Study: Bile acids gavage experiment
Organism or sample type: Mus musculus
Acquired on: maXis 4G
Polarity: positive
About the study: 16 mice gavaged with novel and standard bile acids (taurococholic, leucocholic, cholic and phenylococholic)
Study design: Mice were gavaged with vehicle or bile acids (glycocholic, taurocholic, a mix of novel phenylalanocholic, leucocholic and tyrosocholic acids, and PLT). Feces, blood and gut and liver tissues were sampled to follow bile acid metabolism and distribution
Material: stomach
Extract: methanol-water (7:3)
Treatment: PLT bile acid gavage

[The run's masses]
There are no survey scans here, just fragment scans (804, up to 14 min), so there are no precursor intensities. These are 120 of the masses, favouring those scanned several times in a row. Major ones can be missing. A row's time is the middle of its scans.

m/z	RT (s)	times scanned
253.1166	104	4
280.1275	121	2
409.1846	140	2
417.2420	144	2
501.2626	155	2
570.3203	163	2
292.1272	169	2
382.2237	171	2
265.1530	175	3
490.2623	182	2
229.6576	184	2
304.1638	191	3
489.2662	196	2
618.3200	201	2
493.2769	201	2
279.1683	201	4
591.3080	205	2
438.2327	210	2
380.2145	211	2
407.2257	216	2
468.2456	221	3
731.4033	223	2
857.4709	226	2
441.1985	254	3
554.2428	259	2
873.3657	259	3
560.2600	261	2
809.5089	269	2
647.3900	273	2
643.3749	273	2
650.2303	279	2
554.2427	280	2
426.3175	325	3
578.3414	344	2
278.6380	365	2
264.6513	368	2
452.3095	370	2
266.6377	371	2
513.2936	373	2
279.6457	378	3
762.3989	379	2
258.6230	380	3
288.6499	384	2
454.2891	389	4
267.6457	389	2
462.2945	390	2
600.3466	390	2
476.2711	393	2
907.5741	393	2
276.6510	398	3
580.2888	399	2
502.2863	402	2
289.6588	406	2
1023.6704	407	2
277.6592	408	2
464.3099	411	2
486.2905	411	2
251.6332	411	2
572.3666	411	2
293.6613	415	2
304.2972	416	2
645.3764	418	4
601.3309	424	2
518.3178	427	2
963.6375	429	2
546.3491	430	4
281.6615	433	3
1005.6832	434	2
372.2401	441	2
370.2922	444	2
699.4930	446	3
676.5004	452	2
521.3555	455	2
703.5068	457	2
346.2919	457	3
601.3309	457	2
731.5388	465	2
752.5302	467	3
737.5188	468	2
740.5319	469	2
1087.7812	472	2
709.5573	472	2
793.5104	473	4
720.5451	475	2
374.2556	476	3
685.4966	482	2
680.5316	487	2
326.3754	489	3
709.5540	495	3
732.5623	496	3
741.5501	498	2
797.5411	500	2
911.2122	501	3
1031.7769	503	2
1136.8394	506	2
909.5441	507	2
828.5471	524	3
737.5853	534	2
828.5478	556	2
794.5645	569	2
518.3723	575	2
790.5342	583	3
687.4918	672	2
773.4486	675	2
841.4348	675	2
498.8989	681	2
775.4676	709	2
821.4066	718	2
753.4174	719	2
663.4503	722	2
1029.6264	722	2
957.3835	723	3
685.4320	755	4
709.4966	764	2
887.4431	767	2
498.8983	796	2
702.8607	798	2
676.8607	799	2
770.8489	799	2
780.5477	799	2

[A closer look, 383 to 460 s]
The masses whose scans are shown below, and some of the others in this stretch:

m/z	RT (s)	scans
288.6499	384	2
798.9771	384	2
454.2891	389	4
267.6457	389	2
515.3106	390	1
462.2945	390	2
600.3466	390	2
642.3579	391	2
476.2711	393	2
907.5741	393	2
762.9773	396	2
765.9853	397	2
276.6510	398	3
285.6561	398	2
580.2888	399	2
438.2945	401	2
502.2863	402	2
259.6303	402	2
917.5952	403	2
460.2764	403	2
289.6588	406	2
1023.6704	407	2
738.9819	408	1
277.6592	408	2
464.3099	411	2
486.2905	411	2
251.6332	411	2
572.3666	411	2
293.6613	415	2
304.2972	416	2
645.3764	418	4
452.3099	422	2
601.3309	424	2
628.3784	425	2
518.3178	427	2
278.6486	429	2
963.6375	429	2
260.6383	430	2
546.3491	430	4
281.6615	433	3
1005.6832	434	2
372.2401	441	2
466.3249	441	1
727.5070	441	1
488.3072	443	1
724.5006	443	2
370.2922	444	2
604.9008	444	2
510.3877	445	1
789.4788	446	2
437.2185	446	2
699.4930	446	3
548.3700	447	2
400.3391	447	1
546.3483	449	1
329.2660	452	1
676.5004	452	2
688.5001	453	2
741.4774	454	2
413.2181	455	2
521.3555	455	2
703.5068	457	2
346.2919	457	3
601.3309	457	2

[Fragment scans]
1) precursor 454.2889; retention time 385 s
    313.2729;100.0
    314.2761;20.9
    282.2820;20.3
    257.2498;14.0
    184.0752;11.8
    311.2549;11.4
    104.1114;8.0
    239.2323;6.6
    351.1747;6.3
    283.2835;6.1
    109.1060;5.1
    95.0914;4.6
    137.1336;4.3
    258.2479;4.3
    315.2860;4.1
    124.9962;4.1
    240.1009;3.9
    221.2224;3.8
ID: Ion formula C21H45NO7P+; adduct and structure open. A better scan would help confirm this. Confidence 0.97.
Assigned peaks:
  137.1336 C10H17+
  184.0752 C12H10NO+
  313.2729 C19H37O3+ loss of C2H8NO4P

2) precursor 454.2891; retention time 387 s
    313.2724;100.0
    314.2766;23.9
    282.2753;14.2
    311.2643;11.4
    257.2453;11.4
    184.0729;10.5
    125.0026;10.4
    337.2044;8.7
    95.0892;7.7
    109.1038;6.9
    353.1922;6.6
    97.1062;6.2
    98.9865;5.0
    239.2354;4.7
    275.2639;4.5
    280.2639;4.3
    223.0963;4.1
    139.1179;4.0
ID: Ion formula C21H45NO7P+; adduct and structure open. A better scan would help confirm this.

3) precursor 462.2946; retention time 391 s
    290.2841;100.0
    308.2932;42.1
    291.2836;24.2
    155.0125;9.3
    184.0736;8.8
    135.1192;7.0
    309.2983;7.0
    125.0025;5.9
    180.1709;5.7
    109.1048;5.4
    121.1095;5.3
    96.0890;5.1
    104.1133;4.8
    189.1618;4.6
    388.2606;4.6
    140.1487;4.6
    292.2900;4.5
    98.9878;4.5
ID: Likely the lipid LPE O-18:3 (C23H44NO6P, [M+H]+). A better scan would help confirm this. Confidence 0.77.
Assigned peaks:
  184.0736 C5H15NO4P+
  290.2841 C20H36N+ loss of C3H9O6P
  388.2606 C20H39NO4P+ loss of C3H6O2

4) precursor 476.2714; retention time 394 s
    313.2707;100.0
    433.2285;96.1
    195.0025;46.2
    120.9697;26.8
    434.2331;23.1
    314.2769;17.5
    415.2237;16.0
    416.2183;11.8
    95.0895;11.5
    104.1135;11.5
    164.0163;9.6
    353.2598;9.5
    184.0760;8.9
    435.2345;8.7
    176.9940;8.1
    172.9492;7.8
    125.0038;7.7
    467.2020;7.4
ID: Best ion formula, uncertain: C21H44NNaO7P+. A better scan would help confirm this.

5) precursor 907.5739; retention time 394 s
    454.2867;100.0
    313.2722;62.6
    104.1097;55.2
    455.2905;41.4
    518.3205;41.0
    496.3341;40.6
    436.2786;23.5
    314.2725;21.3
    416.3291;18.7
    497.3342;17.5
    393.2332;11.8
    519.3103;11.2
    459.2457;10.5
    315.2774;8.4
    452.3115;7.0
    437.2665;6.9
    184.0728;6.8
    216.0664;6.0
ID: Best ion formula, uncertain: C42H89N2O14P2+. A better scan would help confirm this. Confidence 0.72.
Assigned peaks:
  184.0728 C5H15NO4P+
  216.0664 C12H10NO3+
  416.3291 C23H47NO3P+

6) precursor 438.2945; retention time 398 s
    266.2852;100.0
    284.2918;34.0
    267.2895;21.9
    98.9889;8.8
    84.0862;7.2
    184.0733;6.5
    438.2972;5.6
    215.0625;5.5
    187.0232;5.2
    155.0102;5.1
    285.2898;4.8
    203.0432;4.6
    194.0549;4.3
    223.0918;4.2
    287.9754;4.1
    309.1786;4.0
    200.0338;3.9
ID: Ion C21H45NO6P+, likely [M+H]+ of C21H44NO6P; structure open. A better scan would help confirm this. Confidence 0.75.
Assigned peaks:
  155.0102 C3H8O5P+
  184.0733 C5H15NO4P+
  266.2852 C18H36N+ loss of C3H9O6P
  438.2972 C21H45NO6P+ precursor

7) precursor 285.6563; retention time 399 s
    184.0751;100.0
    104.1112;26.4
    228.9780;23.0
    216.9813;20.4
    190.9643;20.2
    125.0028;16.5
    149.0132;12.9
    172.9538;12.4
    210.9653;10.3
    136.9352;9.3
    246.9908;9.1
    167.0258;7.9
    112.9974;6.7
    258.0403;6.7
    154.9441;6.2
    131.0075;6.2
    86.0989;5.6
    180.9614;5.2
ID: Likely inorganic or metal-containing ion. A better scan would help confirm this. Confidence 0.74.

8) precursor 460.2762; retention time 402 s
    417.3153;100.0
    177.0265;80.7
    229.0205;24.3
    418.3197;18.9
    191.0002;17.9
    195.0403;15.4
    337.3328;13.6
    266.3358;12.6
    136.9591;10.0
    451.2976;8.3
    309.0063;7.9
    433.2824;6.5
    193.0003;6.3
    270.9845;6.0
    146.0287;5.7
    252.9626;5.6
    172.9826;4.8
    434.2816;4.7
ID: Elutes with scan 6, and the two masses fit one molecule, C21H44NO6P, as [M+H]+ there and [M+Na]+ here. The ion is then C21H44NNaO6P+.

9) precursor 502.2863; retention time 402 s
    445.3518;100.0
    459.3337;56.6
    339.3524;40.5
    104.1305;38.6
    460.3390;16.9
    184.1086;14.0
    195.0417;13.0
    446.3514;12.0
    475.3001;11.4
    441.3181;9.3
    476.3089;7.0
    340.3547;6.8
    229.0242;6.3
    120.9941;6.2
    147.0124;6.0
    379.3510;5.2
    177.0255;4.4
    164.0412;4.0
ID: Ion formula C23H46NNaO7P+; adduct and structure open. A better scan would help confirm this. Much of the strong signal is not assigned to this ion.

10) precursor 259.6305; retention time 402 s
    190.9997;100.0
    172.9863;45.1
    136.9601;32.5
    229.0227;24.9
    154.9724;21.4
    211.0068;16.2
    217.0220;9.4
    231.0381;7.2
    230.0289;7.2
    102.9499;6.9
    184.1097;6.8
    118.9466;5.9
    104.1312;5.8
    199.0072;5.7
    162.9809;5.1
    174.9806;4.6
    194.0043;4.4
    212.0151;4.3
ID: Likely inorganic or metal-containing ion. A better scan would help confirm this. Confidence 0.78.

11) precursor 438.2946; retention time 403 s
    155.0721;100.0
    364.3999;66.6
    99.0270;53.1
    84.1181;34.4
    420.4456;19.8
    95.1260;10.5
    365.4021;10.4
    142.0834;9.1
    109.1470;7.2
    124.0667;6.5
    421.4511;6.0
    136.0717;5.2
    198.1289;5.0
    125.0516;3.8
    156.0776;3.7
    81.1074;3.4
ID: Ion formula C21H45NO6P+; adduct and structure open. A better scan would help confirm this. Much of the strong signal is not assigned to this ion.

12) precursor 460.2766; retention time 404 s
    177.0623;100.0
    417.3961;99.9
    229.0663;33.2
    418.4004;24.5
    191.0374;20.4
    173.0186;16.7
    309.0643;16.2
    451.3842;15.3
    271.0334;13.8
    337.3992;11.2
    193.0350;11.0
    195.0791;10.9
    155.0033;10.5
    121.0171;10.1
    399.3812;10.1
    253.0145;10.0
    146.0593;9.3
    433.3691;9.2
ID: Comes out with scan 6, and the two masses fit one molecule, C21H44NO6P, as [M+H]+ there and [M+Na]+ here. So this ion is probably C21H44NNaO6P+.

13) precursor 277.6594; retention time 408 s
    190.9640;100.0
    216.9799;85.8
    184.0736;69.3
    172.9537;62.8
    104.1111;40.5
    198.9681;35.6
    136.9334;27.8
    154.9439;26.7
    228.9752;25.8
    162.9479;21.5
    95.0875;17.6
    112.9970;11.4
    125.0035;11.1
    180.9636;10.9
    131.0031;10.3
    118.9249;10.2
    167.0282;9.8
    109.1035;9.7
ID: Likely inorganic or metal-containing ion. Confidence 0.80.

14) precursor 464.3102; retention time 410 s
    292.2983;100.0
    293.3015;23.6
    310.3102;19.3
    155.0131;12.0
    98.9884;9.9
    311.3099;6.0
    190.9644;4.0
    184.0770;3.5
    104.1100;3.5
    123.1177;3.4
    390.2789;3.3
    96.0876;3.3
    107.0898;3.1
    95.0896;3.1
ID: Ion formula C23H47NO6P+; adduct and structure open. A better scan would help confirm this.

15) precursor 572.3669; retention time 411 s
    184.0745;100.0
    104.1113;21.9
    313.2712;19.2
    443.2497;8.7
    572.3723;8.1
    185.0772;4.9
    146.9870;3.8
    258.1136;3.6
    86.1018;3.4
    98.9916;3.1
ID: A weak lead: LPC 22:4, C30H54NO7P, [M+H]+. Confidence 0.69.
Assigned peaks:
  184.0745 C5H15NO4P+
  572.3723 C30H55NO7P+ precursor

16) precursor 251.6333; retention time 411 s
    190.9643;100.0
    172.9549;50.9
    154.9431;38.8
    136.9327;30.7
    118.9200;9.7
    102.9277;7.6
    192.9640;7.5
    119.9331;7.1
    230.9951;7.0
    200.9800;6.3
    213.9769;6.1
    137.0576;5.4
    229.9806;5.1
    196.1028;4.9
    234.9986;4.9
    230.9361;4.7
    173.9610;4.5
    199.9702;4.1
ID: Likely inorganic or metal-containing ion. Confidence 0.80.

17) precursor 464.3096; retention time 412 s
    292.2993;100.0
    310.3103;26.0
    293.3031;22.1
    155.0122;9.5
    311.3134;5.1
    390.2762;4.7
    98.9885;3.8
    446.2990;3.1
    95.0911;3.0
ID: Ion C23H47NO6P+, likely [M+H]+ of C23H46NO6P; structure open. Confidence 0.99. Class: Glycerophospholipids.
Structure candidates for C23H46NO6P [M+H]+, most likely first:
  CCCCCC=CCC=CCCCCCCCCNCCOP(=O)(O)OCC(O)CO (in silico) 14%
  other 86%
Assigned peaks:
  292.2993 C20H38N+ loss of C3H9O6P
  310.3103 C20H40NO+ loss of C3H7O5P
  390.2762 C20H41NO4P+ loss of C3H6O2

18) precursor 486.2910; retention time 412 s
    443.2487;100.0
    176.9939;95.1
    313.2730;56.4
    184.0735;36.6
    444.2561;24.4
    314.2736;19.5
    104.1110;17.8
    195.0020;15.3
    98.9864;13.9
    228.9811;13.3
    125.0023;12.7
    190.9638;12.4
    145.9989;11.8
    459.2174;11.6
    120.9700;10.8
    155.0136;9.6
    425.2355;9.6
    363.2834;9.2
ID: Elutes with scan 17, and the two masses fit one molecule, C23H46NO6P, as [M+H]+ there and [M+Na]+ here. The ion is then C23H46NNaO6P+.

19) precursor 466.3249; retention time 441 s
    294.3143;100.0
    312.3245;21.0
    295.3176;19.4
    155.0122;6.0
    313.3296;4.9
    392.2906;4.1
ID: Ion formula C23H49NO6P+; adduct and structure open. A better scan would help confirm this.

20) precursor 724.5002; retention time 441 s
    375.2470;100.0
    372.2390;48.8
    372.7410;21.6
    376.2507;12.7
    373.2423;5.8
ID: Tentative formulas, best first: C37H76NO8P2+, score 0.21.

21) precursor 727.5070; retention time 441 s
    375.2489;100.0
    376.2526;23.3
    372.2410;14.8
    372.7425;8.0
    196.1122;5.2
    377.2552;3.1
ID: Best ion formula, uncertain: C42H72NaO8+. A better scan would help confirm this.

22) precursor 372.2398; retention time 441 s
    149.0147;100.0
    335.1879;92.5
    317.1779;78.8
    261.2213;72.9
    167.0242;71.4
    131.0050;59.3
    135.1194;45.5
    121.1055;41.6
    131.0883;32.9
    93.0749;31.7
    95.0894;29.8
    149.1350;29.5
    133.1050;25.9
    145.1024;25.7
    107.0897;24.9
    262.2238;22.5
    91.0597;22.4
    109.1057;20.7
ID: Unknown.

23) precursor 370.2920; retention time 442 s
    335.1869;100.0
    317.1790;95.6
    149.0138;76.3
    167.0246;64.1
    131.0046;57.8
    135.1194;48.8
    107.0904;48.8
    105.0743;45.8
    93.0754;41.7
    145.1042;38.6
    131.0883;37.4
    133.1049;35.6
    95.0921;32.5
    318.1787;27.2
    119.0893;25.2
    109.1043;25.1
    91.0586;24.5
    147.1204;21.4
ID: Ion formula C21H40NO4+; adduct and structure open. A better scan would help confirm this. Much of the strong signal is not assigned to this ion.

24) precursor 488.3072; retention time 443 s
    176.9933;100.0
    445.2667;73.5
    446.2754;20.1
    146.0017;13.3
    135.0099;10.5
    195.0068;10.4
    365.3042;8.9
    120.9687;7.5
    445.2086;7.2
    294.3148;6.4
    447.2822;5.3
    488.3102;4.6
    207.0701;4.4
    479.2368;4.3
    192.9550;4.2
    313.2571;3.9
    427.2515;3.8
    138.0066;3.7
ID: A weak lead: LPE O-18:1, C23H48NO6P, [M+Na]+. A better scan would help confirm this. Confidence 0.67.
Assigned peaks:
  120.9687 C2H2O4P+
  176.9933 C3H7NaO5P+
  294.3148 C20H40N+ loss of C3H8NaO6P
  365.3042 C21H42NaO3+ loss of C2H6NO3P
  488.3102 C23H48NNaO6P+ precursor

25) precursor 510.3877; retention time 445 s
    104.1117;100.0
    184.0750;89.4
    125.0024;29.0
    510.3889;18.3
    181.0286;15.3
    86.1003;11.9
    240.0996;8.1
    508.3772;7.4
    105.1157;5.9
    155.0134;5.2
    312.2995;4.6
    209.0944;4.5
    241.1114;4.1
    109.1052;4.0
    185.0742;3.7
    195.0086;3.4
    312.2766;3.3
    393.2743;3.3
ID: Ion formula C26H57NO6P+; adduct and structure open. A better scan would help confirm this.

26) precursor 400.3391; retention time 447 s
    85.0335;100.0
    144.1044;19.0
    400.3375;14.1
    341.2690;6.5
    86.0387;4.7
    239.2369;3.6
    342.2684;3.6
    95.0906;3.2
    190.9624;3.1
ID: Ion formula C23H46NO4+; adduct and structure open. A better scan would help confirm this. Much of the strong signal is not assigned to this ion.

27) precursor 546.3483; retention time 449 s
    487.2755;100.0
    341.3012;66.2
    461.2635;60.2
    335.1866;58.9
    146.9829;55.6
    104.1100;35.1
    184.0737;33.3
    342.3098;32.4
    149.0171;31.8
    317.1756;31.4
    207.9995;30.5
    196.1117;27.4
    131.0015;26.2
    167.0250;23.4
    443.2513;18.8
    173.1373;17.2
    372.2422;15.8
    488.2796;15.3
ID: Ion formula C26H54NNaO7P+; adduct and structure open.

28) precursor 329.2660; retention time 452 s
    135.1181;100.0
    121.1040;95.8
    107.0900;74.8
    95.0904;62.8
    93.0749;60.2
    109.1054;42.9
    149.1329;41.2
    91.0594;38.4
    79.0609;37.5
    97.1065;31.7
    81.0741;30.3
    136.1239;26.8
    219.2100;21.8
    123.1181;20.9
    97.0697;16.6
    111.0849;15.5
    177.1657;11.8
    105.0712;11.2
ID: Best ion formula, uncertain: C19H37O4+. This spectrum alone may not be enough to confirm it. Much of the strong signal is not assigned to this ion.

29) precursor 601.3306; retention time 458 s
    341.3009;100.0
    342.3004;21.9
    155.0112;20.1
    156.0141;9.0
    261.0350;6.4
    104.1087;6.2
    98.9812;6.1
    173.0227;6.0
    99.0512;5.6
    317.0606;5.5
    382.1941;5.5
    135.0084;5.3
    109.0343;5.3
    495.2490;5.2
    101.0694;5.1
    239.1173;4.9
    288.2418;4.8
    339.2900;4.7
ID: Best ion formula, uncertain: C27H54O12P+. A better scan would help confirm this.

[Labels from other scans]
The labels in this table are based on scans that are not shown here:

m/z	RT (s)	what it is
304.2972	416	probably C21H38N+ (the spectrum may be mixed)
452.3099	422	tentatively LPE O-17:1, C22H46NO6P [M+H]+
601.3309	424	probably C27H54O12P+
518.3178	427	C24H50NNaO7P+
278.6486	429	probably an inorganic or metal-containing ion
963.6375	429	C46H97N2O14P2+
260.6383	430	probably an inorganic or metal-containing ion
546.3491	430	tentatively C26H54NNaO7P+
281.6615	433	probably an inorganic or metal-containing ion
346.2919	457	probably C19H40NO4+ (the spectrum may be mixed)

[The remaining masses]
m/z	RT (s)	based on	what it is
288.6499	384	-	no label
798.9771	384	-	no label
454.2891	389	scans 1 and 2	probably C21H45NO7P+
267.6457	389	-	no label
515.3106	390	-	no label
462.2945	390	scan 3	likely LPE O-18:3, C23H44NO6P [M+H]+
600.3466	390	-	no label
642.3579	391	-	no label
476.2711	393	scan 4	tentatively C21H44NNaO7P+
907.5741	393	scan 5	tentatively C42H89N2O14P2+
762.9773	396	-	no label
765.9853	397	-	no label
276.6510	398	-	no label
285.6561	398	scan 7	probably an inorganic or metal-containing ion
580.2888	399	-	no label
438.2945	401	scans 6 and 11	probably C21H44NO6P [M+H]+
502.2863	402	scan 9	probably C23H46NNaO7P+ (the spectrum may be mixed)
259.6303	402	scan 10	probably an inorganic or metal-containing ion
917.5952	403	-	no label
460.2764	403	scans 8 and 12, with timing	probably [M+Na]+ of the molecule that gives 438.2945 (C21H44NO6P)
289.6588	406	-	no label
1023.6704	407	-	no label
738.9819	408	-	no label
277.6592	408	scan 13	probably an inorganic or metal-containing ion
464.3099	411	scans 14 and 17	probably C23H46NO6P [M+H]+
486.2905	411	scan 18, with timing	probably [M+Na]+ of the molecule that gives 464.3099 (C23H46NO6P)
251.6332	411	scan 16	probably an inorganic or metal-containing ion
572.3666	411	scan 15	tentatively LPC 22:4, C30H54NO7P [M+H]+
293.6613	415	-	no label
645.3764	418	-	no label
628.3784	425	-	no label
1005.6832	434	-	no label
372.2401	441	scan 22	no label
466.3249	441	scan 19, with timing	probably [M+H]+ of the molecule that gives 488.3072 (tentatively LPE O-18:1)
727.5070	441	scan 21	tentatively C42H72NaO8+
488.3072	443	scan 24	tentatively LPE O-18:1, C23H48NO6P [M+Na]+
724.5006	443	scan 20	no label
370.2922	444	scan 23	probably C21H40NO4+ (the spectrum may be mixed)
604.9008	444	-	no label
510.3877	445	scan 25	probably C26H57NO6P+
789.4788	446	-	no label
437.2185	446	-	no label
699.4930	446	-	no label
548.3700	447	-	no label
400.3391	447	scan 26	probably C23H46NO4+ (the spectrum may be mixed)
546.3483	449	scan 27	probably C26H54NNaO7P+
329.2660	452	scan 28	tentatively C19H37O4+ (the spectrum may be mixed)
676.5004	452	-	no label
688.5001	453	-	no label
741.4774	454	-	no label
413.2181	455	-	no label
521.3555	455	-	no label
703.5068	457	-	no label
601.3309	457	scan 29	tentatively C27H54O12P+

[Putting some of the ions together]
- At 401 s, 2 masses probably come from one molecule, C21H44NO6P: 438.2945 [M+H]+ and 460.2764 [M+Na]+.
- At 411 s, 2 masses probably come from one molecule, C23H46NO6P: 464.3099 [M+H]+ and 486.2905 [M+Na]+.
- At 443 s, 2 masses probably come from one molecule, tentatively LPE O-18:1 (C23H48NO6P): 488.3072 [M+Na]+ and 466.3249 [M+H]+.